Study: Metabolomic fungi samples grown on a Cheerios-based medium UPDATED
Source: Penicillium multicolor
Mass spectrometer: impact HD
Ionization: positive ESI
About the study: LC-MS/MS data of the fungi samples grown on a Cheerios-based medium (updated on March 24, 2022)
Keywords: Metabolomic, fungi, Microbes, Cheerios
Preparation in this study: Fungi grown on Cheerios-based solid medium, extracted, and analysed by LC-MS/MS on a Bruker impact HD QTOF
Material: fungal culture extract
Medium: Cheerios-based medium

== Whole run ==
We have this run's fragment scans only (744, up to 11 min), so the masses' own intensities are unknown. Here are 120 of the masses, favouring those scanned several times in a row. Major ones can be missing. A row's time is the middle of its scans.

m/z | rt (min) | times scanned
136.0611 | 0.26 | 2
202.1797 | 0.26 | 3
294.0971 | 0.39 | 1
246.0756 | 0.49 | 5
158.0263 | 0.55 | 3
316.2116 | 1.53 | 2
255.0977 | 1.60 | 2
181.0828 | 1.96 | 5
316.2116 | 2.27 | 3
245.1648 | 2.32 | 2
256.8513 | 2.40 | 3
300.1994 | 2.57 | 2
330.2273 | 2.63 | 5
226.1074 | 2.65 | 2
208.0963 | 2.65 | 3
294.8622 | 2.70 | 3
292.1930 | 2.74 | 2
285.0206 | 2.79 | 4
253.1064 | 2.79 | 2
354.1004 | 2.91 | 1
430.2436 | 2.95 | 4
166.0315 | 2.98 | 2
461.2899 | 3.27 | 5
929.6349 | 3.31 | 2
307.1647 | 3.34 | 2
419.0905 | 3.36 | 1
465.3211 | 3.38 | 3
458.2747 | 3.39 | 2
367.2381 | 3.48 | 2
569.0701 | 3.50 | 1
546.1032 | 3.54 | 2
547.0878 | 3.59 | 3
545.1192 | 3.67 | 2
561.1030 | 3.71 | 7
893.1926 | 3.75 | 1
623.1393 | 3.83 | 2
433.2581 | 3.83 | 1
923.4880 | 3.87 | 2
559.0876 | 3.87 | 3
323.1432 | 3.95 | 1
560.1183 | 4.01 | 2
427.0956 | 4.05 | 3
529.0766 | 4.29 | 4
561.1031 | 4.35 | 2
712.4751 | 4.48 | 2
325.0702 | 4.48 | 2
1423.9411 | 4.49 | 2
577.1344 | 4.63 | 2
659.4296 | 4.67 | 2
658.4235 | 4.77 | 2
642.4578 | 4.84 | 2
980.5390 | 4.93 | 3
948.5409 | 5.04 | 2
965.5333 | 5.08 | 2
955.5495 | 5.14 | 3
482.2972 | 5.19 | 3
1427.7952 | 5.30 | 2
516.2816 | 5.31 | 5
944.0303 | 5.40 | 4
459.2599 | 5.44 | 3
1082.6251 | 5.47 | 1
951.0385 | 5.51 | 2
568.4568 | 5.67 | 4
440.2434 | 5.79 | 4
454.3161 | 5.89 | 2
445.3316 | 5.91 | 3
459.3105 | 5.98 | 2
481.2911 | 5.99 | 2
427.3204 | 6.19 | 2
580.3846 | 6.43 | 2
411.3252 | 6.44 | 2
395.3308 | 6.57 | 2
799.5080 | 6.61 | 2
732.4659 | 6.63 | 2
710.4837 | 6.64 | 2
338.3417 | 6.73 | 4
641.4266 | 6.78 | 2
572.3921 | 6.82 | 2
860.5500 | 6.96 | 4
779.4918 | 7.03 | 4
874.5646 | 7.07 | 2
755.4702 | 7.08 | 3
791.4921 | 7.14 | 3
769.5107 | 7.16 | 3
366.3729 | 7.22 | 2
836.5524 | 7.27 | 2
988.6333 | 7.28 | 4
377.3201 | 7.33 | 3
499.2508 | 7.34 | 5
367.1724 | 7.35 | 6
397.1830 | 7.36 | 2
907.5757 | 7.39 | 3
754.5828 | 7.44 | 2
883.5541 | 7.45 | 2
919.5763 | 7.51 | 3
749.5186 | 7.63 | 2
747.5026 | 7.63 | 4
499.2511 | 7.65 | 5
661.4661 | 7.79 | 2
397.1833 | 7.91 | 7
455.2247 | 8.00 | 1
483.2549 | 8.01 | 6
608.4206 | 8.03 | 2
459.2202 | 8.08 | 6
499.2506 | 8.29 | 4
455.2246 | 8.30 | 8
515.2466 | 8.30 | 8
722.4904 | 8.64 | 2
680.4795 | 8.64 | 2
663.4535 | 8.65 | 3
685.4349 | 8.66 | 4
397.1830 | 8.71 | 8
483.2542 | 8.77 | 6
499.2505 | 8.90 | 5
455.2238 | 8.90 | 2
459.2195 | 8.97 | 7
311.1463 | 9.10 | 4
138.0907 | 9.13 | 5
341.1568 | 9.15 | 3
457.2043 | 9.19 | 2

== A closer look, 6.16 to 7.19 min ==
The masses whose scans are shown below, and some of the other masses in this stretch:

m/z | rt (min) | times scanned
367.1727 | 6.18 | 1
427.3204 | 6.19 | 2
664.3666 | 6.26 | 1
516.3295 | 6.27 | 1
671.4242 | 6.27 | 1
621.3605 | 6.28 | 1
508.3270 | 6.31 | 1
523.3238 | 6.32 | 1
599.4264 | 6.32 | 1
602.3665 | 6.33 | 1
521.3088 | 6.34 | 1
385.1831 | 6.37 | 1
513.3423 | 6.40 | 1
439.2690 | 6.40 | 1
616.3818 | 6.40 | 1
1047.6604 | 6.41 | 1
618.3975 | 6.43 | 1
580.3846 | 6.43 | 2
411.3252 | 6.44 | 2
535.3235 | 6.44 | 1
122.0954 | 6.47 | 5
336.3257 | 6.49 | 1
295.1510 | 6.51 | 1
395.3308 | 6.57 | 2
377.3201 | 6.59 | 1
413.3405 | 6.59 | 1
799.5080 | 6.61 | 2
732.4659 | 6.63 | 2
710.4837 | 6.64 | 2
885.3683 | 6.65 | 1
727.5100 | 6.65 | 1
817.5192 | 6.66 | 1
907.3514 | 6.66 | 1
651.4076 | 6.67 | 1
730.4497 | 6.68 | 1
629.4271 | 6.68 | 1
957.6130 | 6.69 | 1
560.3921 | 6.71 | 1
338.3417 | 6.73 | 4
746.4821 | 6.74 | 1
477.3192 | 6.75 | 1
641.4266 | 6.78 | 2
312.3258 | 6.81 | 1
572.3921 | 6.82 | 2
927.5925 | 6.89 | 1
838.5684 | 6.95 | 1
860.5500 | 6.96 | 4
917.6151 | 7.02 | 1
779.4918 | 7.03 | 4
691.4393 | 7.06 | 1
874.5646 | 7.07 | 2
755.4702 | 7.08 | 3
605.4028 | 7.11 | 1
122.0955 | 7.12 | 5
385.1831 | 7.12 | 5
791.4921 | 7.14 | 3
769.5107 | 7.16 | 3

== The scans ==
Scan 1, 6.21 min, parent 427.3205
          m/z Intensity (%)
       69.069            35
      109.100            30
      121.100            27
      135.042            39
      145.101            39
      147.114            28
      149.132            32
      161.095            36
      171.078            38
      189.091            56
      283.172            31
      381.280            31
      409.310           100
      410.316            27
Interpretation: The ion is C28H43O3+. Confidence 1.00. Likely class: Steroids and steroid derivatives.
Annotated peaks:
  m/z 409.310 C28H41O2+ loss of H2O
  m/z 189.091 C12H13O2+
  m/z 161.095 C11H13O+
  m/z 149.132 C11H17+
  m/z 145.101 C11H13+
  m/z 121.100 C9H13+
  m/z 69.069 C5H9+

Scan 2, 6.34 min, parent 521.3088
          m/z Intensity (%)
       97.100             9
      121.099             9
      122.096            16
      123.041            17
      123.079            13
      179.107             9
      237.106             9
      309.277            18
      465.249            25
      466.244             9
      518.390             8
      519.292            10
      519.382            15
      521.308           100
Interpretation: C27H46NaO8+; most likely C27H46O8 as [M+Na]+. No structure assigned. This scan alone may not settle the call. Confidence 0.76.
Annotated peaks:
  m/z 521.308 C27H46NaO8+ (precursor)
  m/z 309.277 C20H37O2+
  m/z 179.107 C11H15O2+
  m/z 97.100 C7H13+

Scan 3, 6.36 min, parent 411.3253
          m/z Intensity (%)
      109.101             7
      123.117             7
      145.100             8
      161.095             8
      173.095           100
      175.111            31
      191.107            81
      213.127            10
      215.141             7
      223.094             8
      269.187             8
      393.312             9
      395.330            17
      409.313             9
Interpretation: C28H43O2+; most likely C28H42O2 as [M+H]+. No structure assigned. Confidence 0.93. Likely class: Steroids and steroid derivatives.
Annotated peaks:
  m/z 393.312 C28H41O+ loss of H2O
  m/z 215.141 C15H19O+ loss of C13H24O
  m/z 213.127 C15H17O+ loss of C13H26O
  m/z 191.107 C12H15O2+
  m/z 175.111 C12H15O+
  m/z 173.095 C12H13O+
  m/z 161.095 C11H13O+
  m/z 145.100 C11H13+
  m/z 123.117 C9H15+
  m/z 109.101 C8H13+
Possible structures (probability):
  C=C(CCC(C)C1CCC2C3=C(CCC21C)C1(C)CCC(O)CC1=CC3=O)C(C)C as [M+H]+ (in silico): 0.18
  Ergosterol peroxide, CC(C)C(C)C=CC(C)C1CCC2C1(C)CCC1C23C=CC2(CC(O)CCC12C)OO3 as [M+H-H2O]+: 0.13
  something else: 0.69

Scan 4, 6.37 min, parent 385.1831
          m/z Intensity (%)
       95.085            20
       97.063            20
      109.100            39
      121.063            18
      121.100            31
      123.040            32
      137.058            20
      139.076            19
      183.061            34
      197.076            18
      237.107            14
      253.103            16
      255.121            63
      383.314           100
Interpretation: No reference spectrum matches. No formula scored well. By mass alone: 121.100 C9H13+, 95.085 C7H11+.

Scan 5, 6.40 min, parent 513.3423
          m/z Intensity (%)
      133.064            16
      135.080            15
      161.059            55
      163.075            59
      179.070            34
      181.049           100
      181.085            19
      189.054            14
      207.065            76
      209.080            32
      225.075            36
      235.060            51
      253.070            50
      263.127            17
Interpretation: C28H49O8+; most likely C28H48O8 as [M+H]+. No structure assigned. Confidence 0.86.
Annotated peaks:
  m/z 263.127 C15H19O4+
  m/z 253.070 C12H13O6+
  m/z 235.060 C12H11O5+
  m/z 225.075 C11H13O5+
  m/z 209.080 C11H13O4+
  m/z 207.065 C11H11O4+
  m/z 189.054 C11H9O3+
  m/z 181.085 C10H13O3+
  m/z 181.049 C9H9O4+
  m/z 179.070 C10H11O3+
  m/z 163.075 C10H11O2+
  m/z 161.059 C10H9O2+
  m/z 135.080 C9H11O+
  m/z 133.064 C9H9O+

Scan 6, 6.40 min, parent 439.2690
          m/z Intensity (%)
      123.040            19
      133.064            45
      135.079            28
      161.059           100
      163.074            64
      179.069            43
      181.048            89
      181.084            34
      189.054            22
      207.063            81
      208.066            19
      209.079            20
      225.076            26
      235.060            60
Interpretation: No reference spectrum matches. No formula scored well.

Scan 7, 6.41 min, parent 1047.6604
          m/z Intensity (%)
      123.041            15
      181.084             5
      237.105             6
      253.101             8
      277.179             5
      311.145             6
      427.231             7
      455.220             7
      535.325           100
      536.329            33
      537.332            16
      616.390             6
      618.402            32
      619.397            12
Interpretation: Appears at about the same time as scan 5, and together they fit one molecule, C28H48O8, as [M+H]+ there and [2M+Na]+ here. The ion is then C56H96NaO16+.

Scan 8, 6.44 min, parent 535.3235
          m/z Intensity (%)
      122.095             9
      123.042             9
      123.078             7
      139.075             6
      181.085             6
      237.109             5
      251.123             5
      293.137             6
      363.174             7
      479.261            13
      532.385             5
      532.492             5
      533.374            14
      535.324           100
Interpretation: Comes out with scan 5, and together they fit one molecule, C28H48O8, as [M+H]+ there and [M+Na]+ here. The ion is then C28H48NaO8+.
Annotated peaks:
  m/z 535.324 C28H48NaO8+ (precursor)
  m/z 479.261 C24H40NaO8+ loss of C4H8
  m/z 293.137 C16H21O5+
  m/z 251.123 C12H20NaO4+
  m/z 237.109 C11H18NaO4+
  m/z 181.085 C10H13O3+
  m/z 139.075 C8H11O2+

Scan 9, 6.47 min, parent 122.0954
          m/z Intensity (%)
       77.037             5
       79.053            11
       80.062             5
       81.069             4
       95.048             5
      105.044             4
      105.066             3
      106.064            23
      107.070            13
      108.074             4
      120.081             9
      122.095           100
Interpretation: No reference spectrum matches. No formula scored well. Precursor loses C2H7N to 77.037. By mass alone: 107.070 C4H11O3+, 106.064 C7H8N+, 81.069 C6H9+.

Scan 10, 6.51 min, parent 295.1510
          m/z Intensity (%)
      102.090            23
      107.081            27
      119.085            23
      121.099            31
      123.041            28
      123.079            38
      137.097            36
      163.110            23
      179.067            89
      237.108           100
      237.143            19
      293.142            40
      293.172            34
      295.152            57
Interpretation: [M+H]+ of C12H18N6O3; best candidate, uncertain: Puromycin aminonucleoside, CN(C)c1ncnc2c1ncn2C1OC(CO)C(N)C1O. This spectrum alone may not be enough to confirm it. Confidence 0.54.
Annotated peaks:
  m/z 295.152 C12H19N6O3+ (precursor)
  m/z 237.108 C9H13N6O2+ loss of C3H6O
  m/z 179.067 C6H7N6O+ loss of C6H12O2
  m/z 163.110 C9H13N3+•
  m/z 107.081 C3H11N2O2+ loss of C9H8N4O
  m/z 102.090 C5H12NO+ loss of C7H7N5O2
Possible structures for C12H18N6O3 [M+H]+ (probability):
  Puromycin aminonucleoside, CN(C)c1ncnc2c1ncn2C1OC(CO)C(N)C1O: 0.54
  CN(C)c1ncnc2c1ncn2C1OC(CO)C(O)C1N: 0.04
  something else: 0.42

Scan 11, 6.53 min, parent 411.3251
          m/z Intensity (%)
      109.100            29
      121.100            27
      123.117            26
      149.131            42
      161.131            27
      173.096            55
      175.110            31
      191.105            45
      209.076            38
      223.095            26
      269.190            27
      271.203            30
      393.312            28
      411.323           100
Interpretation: The ion is C28H43O2+. Confidence 0.99.
Annotated peaks:
  m/z 411.323 C28H43O2+ (precursor)
  m/z 269.190 C19H25O+ loss of C9H18O
  m/z 191.105 C12H15O2+
  m/z 175.110 C12H15O+
  m/z 173.096 C12H13O+
  m/z 161.131 C12H17+
  m/z 149.131 C11H17+
  m/z 123.117 C9H15+
  m/z 121.100 C9H13+
  m/z 109.100 C8H13+
Possible structures (probability):
  Ergosterol peroxide, CC(C)C(C)C=CC(C)C1CCC2C1(C)CCC1C23C=CC2(CC(O)CCC12C)OO3 as [M+H-H2O]+: 0.07
  CC(C)C(C)C=CC(C)C1CCC2C3=C(CCC21C)C1(C)CCC(O)CC1=CC3=O as [M+H]+: 0.05
  something else: 0.88

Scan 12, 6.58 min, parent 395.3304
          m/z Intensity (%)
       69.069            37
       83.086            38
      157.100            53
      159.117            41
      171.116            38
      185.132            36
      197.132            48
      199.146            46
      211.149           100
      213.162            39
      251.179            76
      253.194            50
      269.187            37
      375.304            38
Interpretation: The ion is C28H43O+. Confidence 1.00. Likely class: Steroids and steroid derivatives.
Annotated peaks:
  m/z 253.194 C19H25+ loss of C9H18O
  m/z 251.179 C19H23+ loss of C9H20O
  m/z 213.162 C16H21+ loss of C12H22O
  m/z 197.132 C15H17+ loss of C13H26O
  m/z 185.132 C14H17+
  m/z 171.116 C13H15+
  m/z 159.117 C12H15+
  m/z 157.100 C12H13+
  m/z 83.086 C6H11+
  m/z 69.069 C5H9+

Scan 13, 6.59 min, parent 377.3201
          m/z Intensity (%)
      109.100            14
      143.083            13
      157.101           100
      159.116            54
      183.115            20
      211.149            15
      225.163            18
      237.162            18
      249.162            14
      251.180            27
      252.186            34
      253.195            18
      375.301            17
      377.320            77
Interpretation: Best ion formula, uncertain: C28H41+. Confidence 0.68.
Annotated peaks:
  m/z 377.320 C28H41+ (precursor)
  m/z 253.195 C19H25+ loss of C9H16
  m/z 252.186 C19H24+•
  m/z 237.162 C18H21+ loss of C10H20
  m/z 225.163 C17H21+ loss of C11H20
  m/z 183.115 C14H15+ loss of C14H26
  m/z 159.116 C12H15+
  m/z 157.101 C12H13+
  m/z 109.100 C8H13+

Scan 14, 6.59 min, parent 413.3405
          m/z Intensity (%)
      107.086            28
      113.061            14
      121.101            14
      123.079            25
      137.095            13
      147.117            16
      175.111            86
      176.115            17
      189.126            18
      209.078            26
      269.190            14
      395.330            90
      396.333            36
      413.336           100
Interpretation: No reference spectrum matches. No formula scored well. By mass alone: 147.117 C11H15+, 121.101 C9H13+.

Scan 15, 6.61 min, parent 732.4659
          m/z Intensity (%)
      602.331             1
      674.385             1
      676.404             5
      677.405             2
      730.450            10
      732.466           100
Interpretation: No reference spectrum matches. Ranked ion formulas (unconfirmed): C41H66NO10+ 0.34. Precursor loses C4H8 to 676.404.

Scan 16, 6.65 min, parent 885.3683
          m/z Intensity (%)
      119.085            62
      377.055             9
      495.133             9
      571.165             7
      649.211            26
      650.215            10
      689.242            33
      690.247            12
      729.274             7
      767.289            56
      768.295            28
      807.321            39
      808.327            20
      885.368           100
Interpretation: [M+H]+ of C53H58O8P2; best candidate, uncertain: CC(C)(c1ccccc1)c1ccc(OP2(=O)OCC3(CO2)COP(=O)(Oc2ccc(C(C)(C)c4ccccc4)cc2C(C)(C)c2ccccc2)OC3)c(C(C)(C)c2ccccc2)c1. Confidence 0.55.
Annotated peaks:
  m/z 885.368 C53H59O8P2+ (precursor)
  m/z 808.327 C47H54O8P2+•
  m/z 571.165 C36H28O5P+
  m/z 495.133 C30H24O5P+
  m/z 377.055 C21H14O5P+
  m/z 119.085 C9H11+
Possible structures for C53H58O8P2 [M+H]+ (probability):
  CC(C)(c1ccccc1)c1ccc(OP2(=O)OCC3(CO2)COP(=O)(Oc2ccc(C(C)(C)c4ccccc4)cc2C(C)(C)c2ccccc2)OC3)c(C(C)(C)c2ccccc2)c1: 0.55
  something else: 0.45

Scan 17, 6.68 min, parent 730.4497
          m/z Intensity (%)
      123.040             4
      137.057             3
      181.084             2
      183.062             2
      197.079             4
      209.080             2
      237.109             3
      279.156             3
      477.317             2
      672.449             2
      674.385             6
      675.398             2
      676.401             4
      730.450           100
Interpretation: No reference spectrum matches. No formula scored well. Precursor loses C4H8 to 674.385.

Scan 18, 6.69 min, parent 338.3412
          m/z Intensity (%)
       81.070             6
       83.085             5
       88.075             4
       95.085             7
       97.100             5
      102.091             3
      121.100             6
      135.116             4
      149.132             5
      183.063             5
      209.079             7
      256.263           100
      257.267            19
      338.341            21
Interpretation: C22H44NO+; most likely C22H43NO as [M+H]+. No structure assigned. Confidence 0.81. Likely class: Fatty Acyls.
Annotated peaks:
  m/z 338.341 C22H44NO+ (precursor)
  m/z 256.263 C16H34NO+ loss of C6H10
  m/z 149.132 C11H17+
  m/z 135.116 C10H15+
  m/z 97.100 C7H13+
  m/z 95.085 C7H11+
  m/z 83.085 C6H11+
  m/z 81.070 C6H9+
Possible structures for C22H43NO [M+H]+ (probability):
  N-cyclohexylhexadecanamide, CCCCCCCCCCCCCCCC(=O)NC1CCCCC1: 0.41
  something else: 0.59

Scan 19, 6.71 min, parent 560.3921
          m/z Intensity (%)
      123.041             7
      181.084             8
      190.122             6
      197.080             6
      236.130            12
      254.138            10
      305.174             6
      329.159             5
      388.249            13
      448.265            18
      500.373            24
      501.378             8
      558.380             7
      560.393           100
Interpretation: Best ion formula, uncertain: C31H55NNaO6+. This scan alone may not settle the call. Confidence 0.72.
Annotated peaks:
  m/z 560.393 C31H55NNaO6+ (precursor)
  m/z 500.373 C31H50NO4+
  m/z 448.265 C23H39NNaO6+ loss of C8H16
  m/z 305.174 C18H25O4+
  m/z 254.138 C13H20NO4+
  m/z 197.080 C10H13O4+
  m/z 190.122 C12H16NO+
  m/z 181.084 C8H14NaO3+

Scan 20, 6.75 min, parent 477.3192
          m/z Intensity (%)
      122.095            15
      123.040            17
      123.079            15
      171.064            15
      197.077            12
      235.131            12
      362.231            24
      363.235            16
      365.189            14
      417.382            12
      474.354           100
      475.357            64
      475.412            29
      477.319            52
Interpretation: Best ion formula, uncertain: C26H46NaO6+. This scan alone may not settle the call. Some main peaks are unassigned, so the spectrum may be mixed.

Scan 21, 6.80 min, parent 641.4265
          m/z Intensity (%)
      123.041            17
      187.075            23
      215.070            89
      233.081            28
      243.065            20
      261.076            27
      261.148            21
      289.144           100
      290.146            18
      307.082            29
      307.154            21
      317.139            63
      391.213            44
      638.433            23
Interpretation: Best ion formula, uncertain: C35H61O10+. Another ion of the same compound would help confirm this.

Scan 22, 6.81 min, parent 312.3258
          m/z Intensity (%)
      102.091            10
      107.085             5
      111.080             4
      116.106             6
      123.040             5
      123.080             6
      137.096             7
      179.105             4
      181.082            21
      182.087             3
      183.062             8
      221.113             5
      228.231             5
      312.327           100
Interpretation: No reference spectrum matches. No formula scored well. By mass alone: 111.080 C7H11O+, 107.085 C8H11+, 102.091 C5H12NO+.

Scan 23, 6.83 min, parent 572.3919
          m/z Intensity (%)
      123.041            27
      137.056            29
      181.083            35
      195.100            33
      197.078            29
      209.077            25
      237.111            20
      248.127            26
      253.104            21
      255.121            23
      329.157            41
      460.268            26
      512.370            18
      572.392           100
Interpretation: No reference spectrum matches. No formula scored well. Precursor loses C2H4O2 to 512.370.

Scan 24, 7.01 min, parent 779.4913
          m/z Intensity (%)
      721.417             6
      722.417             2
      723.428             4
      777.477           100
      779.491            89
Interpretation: Best ion formula, uncertain: C43H71O12+. This scan alone may not settle the call.

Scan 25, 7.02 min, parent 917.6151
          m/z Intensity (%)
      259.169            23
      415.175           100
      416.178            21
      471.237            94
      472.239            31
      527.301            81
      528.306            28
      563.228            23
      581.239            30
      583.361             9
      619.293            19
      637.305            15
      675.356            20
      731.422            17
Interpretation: Best ion formula, uncertain: C56H85O10+.

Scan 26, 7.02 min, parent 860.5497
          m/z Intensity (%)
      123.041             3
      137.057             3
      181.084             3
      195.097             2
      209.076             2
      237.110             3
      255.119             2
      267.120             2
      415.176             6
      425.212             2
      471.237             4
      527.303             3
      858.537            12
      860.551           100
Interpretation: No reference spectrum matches. No formula scored well.

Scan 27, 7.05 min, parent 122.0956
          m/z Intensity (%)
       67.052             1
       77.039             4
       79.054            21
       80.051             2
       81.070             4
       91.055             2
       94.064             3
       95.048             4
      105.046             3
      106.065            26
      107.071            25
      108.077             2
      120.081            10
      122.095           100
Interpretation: C8H12N+; most likely C8H11N as [M+H]+. No structure assigned. This scan alone may not settle the call. Confidence 0.77.
Annotated peaks:
  m/z 122.095 C8H12N+ (precursor)
  m/z 106.065 C7H8N+ loss of CH4
  m/z 94.064 C6H8N+ loss of C2H4
  m/z 81.070 C6H9+ loss of C2H3N
  m/z 79.054 C6H7+ loss of C2H5N
  m/z 77.039 C6H5+ loss of C2H7N
Possible structures for C8H11N [M+H]+ (probability):
  2,4,6-Trimethylpyridine, Cc1cc(C)nc(C)c1: 0.28
  2,3,6-trimethylpyridine, Cc1ccc(C)c(C)n1: 0.03
  something else: 0.69

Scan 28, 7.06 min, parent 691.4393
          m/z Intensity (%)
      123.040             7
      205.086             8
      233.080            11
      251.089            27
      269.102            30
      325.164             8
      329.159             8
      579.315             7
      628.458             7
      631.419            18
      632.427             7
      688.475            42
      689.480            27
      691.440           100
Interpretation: C37H64NaO10+; most likely C37H64O10 as [M+Na]+. No structure assigned.

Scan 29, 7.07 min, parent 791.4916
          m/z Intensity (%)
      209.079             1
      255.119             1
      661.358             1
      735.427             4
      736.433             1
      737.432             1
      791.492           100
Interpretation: Best ion formula, uncertain: C42H72NaO12+. This scan alone may not settle the call. Confidence 0.70.
Annotated peaks:
  m/z 791.492 C42H72NaO12+ (precursor)
  m/z 736.433 C38H65NaO12+•
  m/z 735.427 C38H64NaO12+ loss of C4H8
  m/z 255.119 C11H20NaO5+

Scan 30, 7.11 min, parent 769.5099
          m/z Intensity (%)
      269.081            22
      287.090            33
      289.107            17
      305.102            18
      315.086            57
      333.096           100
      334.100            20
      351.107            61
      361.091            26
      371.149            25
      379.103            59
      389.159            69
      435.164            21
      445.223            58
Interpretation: Best ion formula, uncertain: C42H73O12+. Another ion of the same compound would help confirm this. Confidence 0.56.
Annotated peaks:
  m/z 389.159 C21H25O7+
  m/z 361.091 C18H17O8+
  m/z 351.107 C17H19O8+
  m/z 333.096 C17H17O7+
  m/z 315.086 C17H15O6+
  m/z 305.102 C16H17O6+
  m/z 289.107 C16H17O5+
  m/z 287.090 C16H15O5+
  m/z 269.081 C16H13O4+

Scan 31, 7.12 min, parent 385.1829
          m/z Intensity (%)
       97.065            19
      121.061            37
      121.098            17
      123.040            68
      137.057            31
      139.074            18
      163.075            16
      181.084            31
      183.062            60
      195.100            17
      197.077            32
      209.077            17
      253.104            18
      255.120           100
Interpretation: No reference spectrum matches. No formula scored well. By mass alone: 97.065 C6H9O+.

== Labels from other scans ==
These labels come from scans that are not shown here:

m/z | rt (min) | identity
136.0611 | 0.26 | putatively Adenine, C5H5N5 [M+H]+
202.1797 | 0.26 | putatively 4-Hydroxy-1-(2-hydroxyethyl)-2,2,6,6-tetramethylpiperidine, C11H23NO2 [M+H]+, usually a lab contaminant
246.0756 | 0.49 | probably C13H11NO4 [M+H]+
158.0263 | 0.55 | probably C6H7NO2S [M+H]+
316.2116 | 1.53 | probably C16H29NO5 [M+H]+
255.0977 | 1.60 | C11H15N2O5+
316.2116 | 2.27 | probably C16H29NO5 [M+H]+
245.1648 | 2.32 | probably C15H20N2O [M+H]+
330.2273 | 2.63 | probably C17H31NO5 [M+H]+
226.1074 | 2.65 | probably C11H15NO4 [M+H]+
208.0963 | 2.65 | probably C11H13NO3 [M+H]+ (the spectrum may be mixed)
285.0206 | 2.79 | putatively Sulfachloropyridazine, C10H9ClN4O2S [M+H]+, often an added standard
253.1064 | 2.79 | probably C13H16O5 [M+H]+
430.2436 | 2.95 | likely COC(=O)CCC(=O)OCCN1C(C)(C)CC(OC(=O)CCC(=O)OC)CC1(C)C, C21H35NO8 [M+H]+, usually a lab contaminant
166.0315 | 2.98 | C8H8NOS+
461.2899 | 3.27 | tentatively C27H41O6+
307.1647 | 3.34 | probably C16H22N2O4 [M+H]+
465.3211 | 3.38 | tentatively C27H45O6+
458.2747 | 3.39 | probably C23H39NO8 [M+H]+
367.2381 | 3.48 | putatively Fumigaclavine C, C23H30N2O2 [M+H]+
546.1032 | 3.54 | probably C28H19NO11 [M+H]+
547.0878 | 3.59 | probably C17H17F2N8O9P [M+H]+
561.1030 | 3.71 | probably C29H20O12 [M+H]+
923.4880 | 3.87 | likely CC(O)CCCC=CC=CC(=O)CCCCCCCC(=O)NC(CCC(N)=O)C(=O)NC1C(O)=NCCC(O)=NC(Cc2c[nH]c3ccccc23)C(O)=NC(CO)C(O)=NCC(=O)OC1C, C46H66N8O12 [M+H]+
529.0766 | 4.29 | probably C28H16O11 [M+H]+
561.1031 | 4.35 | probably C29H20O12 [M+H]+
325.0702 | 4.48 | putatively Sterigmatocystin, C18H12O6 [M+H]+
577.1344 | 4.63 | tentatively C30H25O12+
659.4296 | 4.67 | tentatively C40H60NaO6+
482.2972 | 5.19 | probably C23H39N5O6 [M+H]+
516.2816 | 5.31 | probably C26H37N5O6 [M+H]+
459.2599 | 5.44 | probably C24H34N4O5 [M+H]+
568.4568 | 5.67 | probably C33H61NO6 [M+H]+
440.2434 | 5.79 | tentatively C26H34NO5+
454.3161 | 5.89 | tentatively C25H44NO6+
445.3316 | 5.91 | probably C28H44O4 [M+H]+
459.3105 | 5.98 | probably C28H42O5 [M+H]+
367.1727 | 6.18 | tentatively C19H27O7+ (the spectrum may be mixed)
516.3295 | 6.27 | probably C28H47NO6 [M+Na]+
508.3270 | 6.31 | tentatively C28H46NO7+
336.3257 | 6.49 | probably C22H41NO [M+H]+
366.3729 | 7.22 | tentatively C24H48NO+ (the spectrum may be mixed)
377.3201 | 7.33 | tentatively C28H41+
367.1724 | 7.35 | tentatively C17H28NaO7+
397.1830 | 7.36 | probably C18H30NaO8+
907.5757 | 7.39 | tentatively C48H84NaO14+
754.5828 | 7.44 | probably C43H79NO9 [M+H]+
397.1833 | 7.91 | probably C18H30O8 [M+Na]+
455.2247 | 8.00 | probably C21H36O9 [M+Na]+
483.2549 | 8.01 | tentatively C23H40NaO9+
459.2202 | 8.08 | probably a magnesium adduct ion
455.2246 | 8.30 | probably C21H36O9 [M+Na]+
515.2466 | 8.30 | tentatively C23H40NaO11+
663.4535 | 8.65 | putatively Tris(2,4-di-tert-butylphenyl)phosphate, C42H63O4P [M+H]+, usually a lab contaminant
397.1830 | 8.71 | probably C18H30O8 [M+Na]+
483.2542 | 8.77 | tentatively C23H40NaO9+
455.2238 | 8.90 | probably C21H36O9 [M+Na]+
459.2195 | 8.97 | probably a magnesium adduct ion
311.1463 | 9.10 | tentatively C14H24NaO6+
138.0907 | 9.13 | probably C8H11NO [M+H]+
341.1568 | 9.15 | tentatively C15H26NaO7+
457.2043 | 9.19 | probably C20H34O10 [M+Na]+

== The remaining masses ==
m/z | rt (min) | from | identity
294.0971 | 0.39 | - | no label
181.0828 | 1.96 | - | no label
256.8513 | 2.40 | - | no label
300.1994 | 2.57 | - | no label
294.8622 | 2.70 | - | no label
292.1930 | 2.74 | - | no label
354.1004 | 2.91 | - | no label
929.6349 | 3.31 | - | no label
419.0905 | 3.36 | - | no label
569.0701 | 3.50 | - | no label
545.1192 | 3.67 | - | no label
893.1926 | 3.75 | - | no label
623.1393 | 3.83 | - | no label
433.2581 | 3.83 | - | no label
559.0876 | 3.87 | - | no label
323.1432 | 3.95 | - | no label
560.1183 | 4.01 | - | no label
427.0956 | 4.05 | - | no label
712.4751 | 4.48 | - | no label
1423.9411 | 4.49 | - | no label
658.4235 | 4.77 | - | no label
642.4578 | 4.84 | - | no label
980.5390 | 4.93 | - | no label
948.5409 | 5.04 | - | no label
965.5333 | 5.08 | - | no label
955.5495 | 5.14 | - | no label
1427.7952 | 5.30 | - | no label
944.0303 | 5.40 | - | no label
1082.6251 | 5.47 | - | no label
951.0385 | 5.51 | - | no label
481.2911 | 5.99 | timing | probably [M+Na]+ of the molecule that gives 459.3105 (C28H42O5)
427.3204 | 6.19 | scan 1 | C28H43O3+
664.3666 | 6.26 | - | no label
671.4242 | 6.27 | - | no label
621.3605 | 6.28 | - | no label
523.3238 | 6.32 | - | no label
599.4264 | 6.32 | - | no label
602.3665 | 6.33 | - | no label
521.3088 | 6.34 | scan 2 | probably C27H46O8 [M+Na]+
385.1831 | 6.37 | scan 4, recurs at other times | no label (perhaps background, or a peak's tail)
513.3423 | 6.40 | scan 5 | probably C28H48O8 [M+H]+
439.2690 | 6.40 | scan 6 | no label
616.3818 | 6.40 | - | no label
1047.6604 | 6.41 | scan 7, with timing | probably [2M+Na]+ of the molecule that gives 513.3423 (C28H48O8)
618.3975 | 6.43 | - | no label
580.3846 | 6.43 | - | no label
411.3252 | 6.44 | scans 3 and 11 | probably C28H42O2 [M+H]+
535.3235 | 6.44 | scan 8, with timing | probably [M+Na]+ of the molecule that gives 513.3423 (C28H48O8)
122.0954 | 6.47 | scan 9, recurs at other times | no label (perhaps background, or a peak's tail)
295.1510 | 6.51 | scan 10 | tentatively Puromycin aminonucleoside, C12H18N6O3 [M+H]+
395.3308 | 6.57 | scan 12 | C28H43O+
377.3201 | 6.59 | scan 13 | tentatively C28H41+
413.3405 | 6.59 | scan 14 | no label
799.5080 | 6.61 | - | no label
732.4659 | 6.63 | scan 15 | no label
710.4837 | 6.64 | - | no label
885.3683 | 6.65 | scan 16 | tentatively CC(C)(c1ccccc1)c1ccc(OP2(=O)OCC3(CO2)COP(=O)(Oc2ccc(C(C)(C)c4ccccc4)cc2C(C)(C)c2ccccc2)OC3)c(C(C)(C)c2ccccc2)c1, C53H58O8P2 [M+H]+, usually a lab contaminant
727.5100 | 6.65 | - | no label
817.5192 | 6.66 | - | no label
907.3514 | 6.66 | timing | probably [M+Na]+ of the molecule that gives 885.3683 (C53H58O8P2), usually a lab contaminant
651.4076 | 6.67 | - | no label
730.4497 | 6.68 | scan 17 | no label
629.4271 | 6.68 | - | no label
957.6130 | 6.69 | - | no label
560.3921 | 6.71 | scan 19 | tentatively C31H55NNaO6+
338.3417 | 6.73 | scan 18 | probably C22H43NO [M+H]+
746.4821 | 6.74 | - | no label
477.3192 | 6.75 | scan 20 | tentatively C26H46NaO6+ (the spectrum may be mixed)
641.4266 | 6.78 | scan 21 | tentatively C35H61O10+
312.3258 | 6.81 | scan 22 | no label
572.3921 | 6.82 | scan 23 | no label
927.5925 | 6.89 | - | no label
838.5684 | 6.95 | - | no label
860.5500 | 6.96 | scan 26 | no label
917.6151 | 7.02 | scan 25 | tentatively C56H85O10+
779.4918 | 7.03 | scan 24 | tentatively C43H71O12+
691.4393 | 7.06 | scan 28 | probably C37H64O10 [M+Na]+
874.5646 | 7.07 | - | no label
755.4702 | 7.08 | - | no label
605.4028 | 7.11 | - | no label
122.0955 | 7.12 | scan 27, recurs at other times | probably C8H11N [M+H]+ (perhaps background, or a peak's tail)
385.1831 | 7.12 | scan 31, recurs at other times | no label (perhaps background, or a peak's tail)
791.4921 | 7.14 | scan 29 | tentatively C42H72NaO12+
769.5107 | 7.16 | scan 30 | tentatively C42H73O12+
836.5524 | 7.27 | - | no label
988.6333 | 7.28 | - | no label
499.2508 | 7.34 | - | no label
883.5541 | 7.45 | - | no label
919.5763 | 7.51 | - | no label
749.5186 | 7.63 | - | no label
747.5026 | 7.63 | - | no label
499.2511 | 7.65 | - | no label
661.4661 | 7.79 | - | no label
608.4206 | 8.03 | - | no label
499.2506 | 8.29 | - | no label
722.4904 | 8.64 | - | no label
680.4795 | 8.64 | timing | probably [M+NH4]+ of the molecule that gives 663.4535 (putatively Tris(2,4-di-tert-butylphenyl)phosphate), usually a lab contaminant
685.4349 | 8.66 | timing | probably [M+Na]+ of the molecule that gives 663.4535 (putatively Tris(2,4-di-tert-butylphenyl)phosphate), usually a lab contaminant
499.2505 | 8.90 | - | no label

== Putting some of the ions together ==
- At 5.98 min, 2 masses probably come from one molecule, C28H42O5: 459.3105 [M+H]+ and 481.2911 [M+Na]+.
- At 6.40 min, 3 masses probably come from one molecule, C28H48O8: 513.3423 [M+H]+, 535.3235 [M+Na]+ and 1047.6604 [2M+Na]+.
- At 6.65 min, 2 masses probably come from one molecule, tentatively CC(C)(c1ccccc1)c1ccc(OP2(=O)OCC3(CO2)COP(=O)(Oc2ccc(C(C)(C)c4ccccc4)cc2C(C)(C)c2ccccc2)OC3)c(C(C)(C)c2ccccc2)c1 (C53H58O8P2), usually a lab contaminant: 885.3683 [M+H]+ and 907.3514 [M+Na]+.
- At 8.65 min, 3 masses probably come from one molecule, putatively Tris(2,4-di-tert-butylphenyl)phosphate (C42H63O4P), usually a lab contaminant: 663.4535 [M+H]+, 685.4349 [M+Na]+ and 680.4795 [M+NH4]+.